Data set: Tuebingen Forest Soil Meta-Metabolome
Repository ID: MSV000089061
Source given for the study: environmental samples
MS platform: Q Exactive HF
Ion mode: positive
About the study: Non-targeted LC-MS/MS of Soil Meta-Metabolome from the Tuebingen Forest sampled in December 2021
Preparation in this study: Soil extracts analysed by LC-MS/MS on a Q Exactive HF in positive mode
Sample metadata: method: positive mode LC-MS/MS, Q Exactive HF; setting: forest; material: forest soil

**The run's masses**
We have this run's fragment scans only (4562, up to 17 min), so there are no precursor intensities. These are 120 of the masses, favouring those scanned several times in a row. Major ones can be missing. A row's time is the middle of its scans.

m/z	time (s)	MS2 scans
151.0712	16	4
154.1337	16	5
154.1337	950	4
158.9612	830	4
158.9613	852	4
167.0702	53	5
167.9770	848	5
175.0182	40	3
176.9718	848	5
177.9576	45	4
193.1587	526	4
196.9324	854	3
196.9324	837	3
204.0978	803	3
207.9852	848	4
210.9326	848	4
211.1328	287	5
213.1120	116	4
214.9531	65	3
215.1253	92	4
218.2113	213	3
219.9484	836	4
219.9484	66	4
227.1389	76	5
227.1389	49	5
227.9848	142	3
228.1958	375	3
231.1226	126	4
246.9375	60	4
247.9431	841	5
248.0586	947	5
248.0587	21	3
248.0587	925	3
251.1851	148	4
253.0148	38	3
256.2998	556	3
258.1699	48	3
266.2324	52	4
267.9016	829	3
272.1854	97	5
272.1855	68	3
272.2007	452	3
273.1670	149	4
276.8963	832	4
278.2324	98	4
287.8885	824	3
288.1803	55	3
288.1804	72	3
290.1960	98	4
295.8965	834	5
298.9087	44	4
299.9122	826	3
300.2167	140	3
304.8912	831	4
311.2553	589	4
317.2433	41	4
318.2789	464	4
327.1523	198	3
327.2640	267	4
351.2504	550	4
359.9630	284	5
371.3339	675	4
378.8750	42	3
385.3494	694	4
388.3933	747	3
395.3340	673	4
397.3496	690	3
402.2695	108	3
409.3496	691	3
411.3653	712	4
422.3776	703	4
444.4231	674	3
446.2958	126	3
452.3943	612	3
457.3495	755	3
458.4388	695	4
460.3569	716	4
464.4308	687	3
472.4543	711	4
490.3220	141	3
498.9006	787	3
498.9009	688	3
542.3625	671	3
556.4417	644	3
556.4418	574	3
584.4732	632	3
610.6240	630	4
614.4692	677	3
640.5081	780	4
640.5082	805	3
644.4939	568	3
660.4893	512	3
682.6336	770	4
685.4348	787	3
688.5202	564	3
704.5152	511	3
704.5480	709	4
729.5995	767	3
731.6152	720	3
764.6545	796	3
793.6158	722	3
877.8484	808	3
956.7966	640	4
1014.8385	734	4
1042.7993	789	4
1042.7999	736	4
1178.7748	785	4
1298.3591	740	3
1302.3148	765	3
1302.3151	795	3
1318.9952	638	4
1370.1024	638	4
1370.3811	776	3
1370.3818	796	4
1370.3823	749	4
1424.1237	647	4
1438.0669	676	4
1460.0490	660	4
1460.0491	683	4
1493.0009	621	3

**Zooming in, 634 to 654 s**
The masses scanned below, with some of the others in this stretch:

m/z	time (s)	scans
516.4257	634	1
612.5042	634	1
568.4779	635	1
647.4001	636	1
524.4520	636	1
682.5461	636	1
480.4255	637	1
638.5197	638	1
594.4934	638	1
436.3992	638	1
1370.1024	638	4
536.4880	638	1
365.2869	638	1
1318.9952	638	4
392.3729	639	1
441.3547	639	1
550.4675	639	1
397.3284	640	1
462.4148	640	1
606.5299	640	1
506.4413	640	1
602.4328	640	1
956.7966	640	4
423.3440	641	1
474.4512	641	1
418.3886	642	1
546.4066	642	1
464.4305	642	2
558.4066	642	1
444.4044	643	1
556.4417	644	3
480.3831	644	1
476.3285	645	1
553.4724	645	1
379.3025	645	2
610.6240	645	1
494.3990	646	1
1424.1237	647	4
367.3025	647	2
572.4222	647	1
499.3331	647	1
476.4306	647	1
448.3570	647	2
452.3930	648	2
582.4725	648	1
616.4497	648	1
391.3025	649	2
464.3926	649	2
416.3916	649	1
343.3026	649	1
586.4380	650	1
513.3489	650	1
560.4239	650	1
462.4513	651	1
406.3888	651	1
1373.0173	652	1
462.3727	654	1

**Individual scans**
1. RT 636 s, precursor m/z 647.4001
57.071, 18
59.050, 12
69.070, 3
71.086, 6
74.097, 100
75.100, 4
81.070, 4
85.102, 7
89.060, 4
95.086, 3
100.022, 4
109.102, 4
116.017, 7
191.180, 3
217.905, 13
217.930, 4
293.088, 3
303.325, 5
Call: Small ions: 85.102 C6H13+, 74.097 C4H12N+, 71.086 C5H11+, 57.071 C4H9+.

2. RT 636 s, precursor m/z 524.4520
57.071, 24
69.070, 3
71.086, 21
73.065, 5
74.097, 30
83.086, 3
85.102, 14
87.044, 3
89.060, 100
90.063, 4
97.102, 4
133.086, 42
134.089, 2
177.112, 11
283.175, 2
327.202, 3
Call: Ion formula C28H62NO7+; adduct and structure open. Likely class: Organooxygen compounds.
Peaks:
- 85.102 C6H13+
- 73.065 C4H9O+
- 71.086 C5H11+
- 57.071 C4H9+

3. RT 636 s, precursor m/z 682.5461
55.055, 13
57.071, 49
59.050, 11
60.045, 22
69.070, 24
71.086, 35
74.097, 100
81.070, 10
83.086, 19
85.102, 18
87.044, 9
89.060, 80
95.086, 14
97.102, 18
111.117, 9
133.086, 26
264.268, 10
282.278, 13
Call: Ion formula C36H76NO10+; adduct and structure open. Likely class: Organooxygen compounds.
Peaks:
- 111.117 C8H15+
- 97.102 C7H13+
- 95.086 C7H11+
- 87.044 C4H7O2+
- 85.102 C6H13+
- 83.086 C6H11+
- 81.070 C6H9+
- 71.086 C5H11+
- 69.070 C5H9+
- 59.050 C3H7O+
- 57.071 C4H9+
- 55.055 C4H7+

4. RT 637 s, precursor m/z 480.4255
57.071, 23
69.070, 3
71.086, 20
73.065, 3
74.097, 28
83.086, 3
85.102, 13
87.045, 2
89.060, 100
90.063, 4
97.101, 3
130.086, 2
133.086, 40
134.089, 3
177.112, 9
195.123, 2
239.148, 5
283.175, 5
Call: Ion formula C26H58NO6+; adduct and structure open.
Peaks:
- 85.102 C6H13+
- 71.086 C5H11+
- 57.071 C4H9+

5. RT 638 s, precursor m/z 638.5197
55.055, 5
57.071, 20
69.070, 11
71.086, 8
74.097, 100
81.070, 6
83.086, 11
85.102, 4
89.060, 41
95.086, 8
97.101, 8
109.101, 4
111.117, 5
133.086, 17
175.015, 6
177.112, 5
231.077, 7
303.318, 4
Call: Ion formula C34H72NO9+; adduct and structure open.
Peaks:
- 111.117 C8H15+
- 109.101 C8H13+
- 97.101 C7H13+
- 95.086 C7H11+
- 85.102 C6H13+
- 83.086 C6H11+
- 81.070 C6H9+
- 71.086 C5H11+
- 69.070 C5H9+
- 57.071 C4H9+
- 55.055 C4H7+

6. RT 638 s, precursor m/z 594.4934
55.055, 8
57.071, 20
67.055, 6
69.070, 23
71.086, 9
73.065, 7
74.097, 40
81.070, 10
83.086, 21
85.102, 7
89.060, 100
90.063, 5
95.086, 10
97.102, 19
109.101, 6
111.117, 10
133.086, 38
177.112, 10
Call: Ion formula C32H68NO8+; adduct and structure open. Likely class: Organooxygen compounds.
Peaks:
- 111.117 C8H15+
- 109.101 C8H13+
- 97.102 C7H13+
- 95.086 C7H11+
- 85.102 C6H13+
- 83.086 C6H11+
- 81.070 C6H9+
- 73.065 C4H9O+
- 71.086 C5H11+
- 69.070 C5H9+
- 67.055 C5H7+
- 57.071 C4H9+
- 55.055 C4H7+

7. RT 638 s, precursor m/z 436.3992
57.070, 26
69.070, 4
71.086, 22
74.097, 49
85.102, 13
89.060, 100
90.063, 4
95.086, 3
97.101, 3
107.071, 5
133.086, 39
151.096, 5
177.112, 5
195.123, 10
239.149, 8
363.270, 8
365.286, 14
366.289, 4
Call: Ion formula C24H54NO5+; adduct and structure open.
Peaks:
- 195.123 C8H19O5+
- 151.096 C6H15O4+
- 107.071 C4H11O3+
- 85.102 C6H13+
- 71.086 C5H11+
- 57.070 C4H9+

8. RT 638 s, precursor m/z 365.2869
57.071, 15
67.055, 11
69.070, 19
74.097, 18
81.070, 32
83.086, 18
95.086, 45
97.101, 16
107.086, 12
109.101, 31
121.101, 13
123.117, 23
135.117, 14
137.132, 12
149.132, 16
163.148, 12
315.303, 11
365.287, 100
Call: Small ions: 135.117 C10H15+, 123.117 C9H15+, 121.101 C9H13+, 109.101 C8H13+, 107.086 C8H11+, 97.101 C7H13+, 95.086 C7H11+, 83.086 C6H11+, 81.070 C6H9+, 74.097 C4H12N+, 69.070 C5H9+, 67.055 C5H7+.

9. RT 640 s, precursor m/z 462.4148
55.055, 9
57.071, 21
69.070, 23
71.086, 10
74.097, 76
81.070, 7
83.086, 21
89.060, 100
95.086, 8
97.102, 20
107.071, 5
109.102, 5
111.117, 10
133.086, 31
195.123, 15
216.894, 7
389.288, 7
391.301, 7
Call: Ion formula C26H56NO5+; adduct and structure open.
Peaks:
- 195.123 C8H19O5+
- 111.117 C8H15+
- 109.102 C8H13+
- 107.071 C4H11O3+
- 97.102 C7H13+
- 95.086 C7H11+
- 83.086 C6H11+
- 81.070 C6H9+
- 71.086 C5H11+
- 69.070 C5H9+
- 57.071 C4H9+
- 55.055 C4H7+

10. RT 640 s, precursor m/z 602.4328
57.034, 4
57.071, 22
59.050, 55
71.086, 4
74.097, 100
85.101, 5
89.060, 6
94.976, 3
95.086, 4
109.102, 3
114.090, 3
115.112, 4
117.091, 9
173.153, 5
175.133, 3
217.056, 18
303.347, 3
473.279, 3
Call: Small ions: 89.060 C4H9O2+, 85.101 C6H13+, 74.097 C4H12N+, 59.050 C3H7O+, 57.071 C4H9+.

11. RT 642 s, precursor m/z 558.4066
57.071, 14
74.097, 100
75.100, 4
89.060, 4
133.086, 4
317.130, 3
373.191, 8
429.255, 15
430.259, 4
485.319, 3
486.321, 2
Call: Small ions: 74.097 C4H12N+, 57.071 C4H9+.

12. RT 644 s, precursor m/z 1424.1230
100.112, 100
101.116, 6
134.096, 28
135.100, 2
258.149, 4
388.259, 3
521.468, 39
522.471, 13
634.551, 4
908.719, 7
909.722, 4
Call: Small ions: 134.096 C9H12N+, 100.112 C6H14N+.

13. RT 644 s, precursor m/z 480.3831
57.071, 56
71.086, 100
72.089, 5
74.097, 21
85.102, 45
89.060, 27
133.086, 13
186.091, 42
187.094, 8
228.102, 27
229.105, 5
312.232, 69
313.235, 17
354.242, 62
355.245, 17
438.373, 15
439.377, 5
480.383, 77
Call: Tentative composition C32H50NO2+. Another ion of the same compound would help confirm this.
Peaks:
- 480.383 C32H50NO2+ precursor
- 228.102 C14H14NO2+
- 186.091 C12H12NO+
- 85.102 C6H13+
- 74.097 C4H12N+
- 71.086 C5H11+
- 57.071 C4H9+

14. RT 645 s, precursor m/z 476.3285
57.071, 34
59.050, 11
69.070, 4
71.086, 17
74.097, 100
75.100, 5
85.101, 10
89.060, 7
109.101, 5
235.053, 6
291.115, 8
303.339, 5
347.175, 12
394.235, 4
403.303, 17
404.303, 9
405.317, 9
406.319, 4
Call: Ion formula C28H47NO3P+; adduct and structure open. Another ion of the same compound would help confirm this.
Peaks:
- 291.115 C16H20O3P+ (C12H27N lost)
- 235.053 C12H12O3P+
- 109.101 C8H13+
- 85.101 C6H13+
- 71.086 C5H11+
- 69.070 C5H9+
- 57.071 C4H9+

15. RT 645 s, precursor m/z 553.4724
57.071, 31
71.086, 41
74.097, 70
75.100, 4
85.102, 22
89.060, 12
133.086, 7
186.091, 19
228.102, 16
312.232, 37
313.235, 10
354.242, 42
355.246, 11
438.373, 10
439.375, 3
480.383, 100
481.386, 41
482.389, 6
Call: Tentative composition C36H61N2O2+. Another ion of the same compound would help confirm this.

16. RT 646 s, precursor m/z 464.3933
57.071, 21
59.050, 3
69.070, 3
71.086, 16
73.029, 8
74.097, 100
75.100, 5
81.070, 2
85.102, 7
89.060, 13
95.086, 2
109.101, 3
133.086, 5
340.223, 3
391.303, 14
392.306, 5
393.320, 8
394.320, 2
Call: Small ions: 89.060 C4H9O2+, 85.102 C6H13+, 74.097 C4H12N+, 73.029 C3H5O2+, 71.086 C5H11+. Formula candidates: C25H54NO6+ 0.15.

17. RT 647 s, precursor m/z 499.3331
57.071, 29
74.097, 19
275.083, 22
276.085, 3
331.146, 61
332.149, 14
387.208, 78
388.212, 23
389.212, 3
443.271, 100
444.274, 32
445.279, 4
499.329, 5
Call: Tentative composition C31H48O3P+.

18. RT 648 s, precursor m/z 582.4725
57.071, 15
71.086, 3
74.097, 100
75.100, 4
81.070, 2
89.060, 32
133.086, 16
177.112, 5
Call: Small ions: 133.086 C6H13O3+, 89.060 C4H9O2+, 74.097 C4H12N+, 57.071 C4H9+. Commonly read as 133.086 (polyethylene glycol unit), 89.060 (polyethylene glycol unit), though other structures fit.

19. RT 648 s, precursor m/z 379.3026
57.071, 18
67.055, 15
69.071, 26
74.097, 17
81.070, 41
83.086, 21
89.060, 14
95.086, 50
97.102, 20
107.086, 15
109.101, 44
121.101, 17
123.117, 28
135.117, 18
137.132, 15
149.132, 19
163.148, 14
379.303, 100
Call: Small ions: 163.148 C12H19+, 149.132 C11H17+, 123.117 C9H15+, 121.101 C9H13+, 109.101 C8H13+, 107.086 C8H11+, 97.102 C7H13+, 95.086 C7H11+, 89.060 C4H9O2+, 83.086 C6H11+, 81.070 C6H9+, 74.097 C4H12N+, 69.071 C5H9+, 67.055 C5H7+. Commonly read as 89.060 (polyethylene glycol unit), though other structures fit.

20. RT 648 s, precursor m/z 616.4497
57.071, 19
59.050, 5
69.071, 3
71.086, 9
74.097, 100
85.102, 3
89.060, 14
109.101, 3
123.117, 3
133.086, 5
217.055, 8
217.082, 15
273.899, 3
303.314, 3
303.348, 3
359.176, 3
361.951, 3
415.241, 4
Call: Small ions: 89.060 C4H9O2+, 74.097 C4H12N+, 71.086 C5H11+.

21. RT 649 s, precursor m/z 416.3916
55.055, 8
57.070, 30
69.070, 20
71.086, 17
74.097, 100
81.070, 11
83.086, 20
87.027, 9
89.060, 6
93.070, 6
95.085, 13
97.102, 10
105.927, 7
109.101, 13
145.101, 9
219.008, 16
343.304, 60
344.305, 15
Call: Small ions: 109.101 C8H13+, 97.102 C7H13+, 95.085 C7H11+, 93.070 C7H9+, 89.060 C4H9O2+, 83.086 C6H11+, 81.070 C6H9+, 74.097 C4H12N+, 71.086 C5H11+, 69.070 C5H9+, 57.070 C4H9+. Formula candidates: C25H54NOS+ 0.12.

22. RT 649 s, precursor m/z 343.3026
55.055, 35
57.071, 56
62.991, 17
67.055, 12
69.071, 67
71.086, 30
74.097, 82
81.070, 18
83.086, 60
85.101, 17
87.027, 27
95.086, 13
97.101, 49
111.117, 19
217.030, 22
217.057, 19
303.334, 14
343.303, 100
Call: Small ions: 111.117 C8H15+, 97.101 C7H13+, 95.086 C7H11+, 85.101 C6H13+, 83.086 C6H11+, 81.070 C6H9+, 74.097 C4H12N+, 71.086 C5H11+, 67.055 C5H7+, 57.071 C4H9+, 55.055 C4H7+.

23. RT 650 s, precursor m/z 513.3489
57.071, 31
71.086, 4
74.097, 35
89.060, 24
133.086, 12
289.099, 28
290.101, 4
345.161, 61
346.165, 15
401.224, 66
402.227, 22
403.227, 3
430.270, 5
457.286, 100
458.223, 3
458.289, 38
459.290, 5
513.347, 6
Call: Tentative composition C32H50O3P+.

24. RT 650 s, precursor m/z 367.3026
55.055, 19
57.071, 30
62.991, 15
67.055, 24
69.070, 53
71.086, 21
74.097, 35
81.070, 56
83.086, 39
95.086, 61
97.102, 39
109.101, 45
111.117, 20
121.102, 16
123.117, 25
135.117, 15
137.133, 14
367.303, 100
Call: Small ions: 137.133 C10H17+, 135.117 C10H15+, 123.117 C9H15+, 121.102 C9H13+, 111.117 C8H15+, 109.101 C8H13+, 97.102 C7H13+, 95.086 C7H11+, 83.086 C6H11+, 81.070 C6H9+, 74.097 C4H12N+, 71.086 C5H11+, 69.070 C5H9+, 57.071 C4H9+.

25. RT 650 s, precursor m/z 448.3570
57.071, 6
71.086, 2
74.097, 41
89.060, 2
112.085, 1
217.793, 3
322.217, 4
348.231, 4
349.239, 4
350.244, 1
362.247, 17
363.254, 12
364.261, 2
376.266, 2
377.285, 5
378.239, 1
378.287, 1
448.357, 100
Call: Small ions: 74.097 C4H12N+, 57.071 C4H9+.

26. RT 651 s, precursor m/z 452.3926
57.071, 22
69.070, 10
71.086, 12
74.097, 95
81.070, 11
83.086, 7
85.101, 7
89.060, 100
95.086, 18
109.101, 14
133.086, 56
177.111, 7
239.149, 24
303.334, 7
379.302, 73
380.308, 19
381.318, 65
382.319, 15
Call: Tentative composition C24H54NO6+. This scan alone may not settle the call.
Peaks:
- 239.149 C10H23O6+
- 109.101 C8H13+
- 95.086 C7H11+
- 85.101 C6H13+
- 83.086 C6H11+
- 81.070 C6H9+
- 71.086 C5H11+
- 69.070 C5H9+
- 57.071 C4H9+

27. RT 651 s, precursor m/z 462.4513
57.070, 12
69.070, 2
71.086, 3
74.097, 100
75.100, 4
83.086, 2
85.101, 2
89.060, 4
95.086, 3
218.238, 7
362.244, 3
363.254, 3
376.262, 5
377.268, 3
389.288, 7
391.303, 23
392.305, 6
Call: Small ions: 74.097 C4H12N+, 57.070 C4H9+.

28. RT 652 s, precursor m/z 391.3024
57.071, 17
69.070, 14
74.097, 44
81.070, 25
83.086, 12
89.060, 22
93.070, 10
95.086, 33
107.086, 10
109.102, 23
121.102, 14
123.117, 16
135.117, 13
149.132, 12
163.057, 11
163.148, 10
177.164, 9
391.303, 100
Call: Small ions: 163.148 C12H19+, 123.117 C9H15+, 121.102 C9H13+, 109.102 C8H13+, 107.086 C8H11+, 95.086 C7H11+, 93.070 C7H9+, 89.060 C4H9O2+, 83.086 C6H11+, 81.070 C6H9+, 74.097 C4H12N+, 69.070 C5H9+, 57.071 C4H9+. Commonly read as 89.060 (polyethylene glycol unit), though other structures fit.

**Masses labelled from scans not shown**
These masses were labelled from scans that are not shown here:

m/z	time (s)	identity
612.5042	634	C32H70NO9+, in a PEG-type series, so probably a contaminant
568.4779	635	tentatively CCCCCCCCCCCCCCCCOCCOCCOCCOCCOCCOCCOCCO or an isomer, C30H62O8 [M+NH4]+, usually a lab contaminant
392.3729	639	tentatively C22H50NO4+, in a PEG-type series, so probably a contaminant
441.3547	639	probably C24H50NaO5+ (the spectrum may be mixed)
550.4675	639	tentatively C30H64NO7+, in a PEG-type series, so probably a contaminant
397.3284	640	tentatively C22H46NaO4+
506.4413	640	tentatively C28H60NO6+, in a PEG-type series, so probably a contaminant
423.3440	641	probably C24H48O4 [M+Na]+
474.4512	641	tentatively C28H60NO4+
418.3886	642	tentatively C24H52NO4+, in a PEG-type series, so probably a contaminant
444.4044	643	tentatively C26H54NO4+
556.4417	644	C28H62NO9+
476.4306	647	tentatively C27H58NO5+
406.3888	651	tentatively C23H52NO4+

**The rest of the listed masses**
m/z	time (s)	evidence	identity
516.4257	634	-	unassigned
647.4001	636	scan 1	unassigned
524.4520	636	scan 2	C28H62NO7+, in a PEG-type series, so probably a contaminant
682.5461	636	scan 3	C36H76NO10+, in a PEG-type series, so probably a contaminant
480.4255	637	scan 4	C26H58NO6+, in a PEG-type series, so probably a contaminant
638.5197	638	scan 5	C34H72NO9+, in a PEG-type series, so probably a contaminant
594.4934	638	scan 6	C32H68NO8+, in a PEG-type series, so probably a contaminant
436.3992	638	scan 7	C24H54NO5+, in a PEG-type series, so probably a contaminant
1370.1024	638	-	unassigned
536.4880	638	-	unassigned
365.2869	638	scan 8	unassigned
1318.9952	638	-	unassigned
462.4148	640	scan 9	C26H56NO5+, in a PEG-type series, so probably a contaminant
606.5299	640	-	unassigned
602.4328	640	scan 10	unassigned
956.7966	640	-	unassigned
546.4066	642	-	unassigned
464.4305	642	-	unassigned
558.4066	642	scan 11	unassigned
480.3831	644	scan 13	tentatively C32H50NO2+
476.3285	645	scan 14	probably C28H47NO3P+
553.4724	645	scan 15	tentatively C36H61N2O2+
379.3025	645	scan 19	unassigned
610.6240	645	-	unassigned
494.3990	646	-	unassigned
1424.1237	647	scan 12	unassigned
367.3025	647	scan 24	unassigned
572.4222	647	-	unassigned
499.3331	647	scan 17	tentatively C31H48O3P+
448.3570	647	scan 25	unassigned
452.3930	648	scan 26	tentatively C24H54NO6+
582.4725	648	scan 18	unassigned
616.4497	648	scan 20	unassigned
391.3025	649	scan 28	unassigned
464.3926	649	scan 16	unassigned
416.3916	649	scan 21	unassigned
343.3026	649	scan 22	unassigned
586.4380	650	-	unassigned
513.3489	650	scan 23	tentatively C32H50O3P+
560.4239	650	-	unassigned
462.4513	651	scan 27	unassigned
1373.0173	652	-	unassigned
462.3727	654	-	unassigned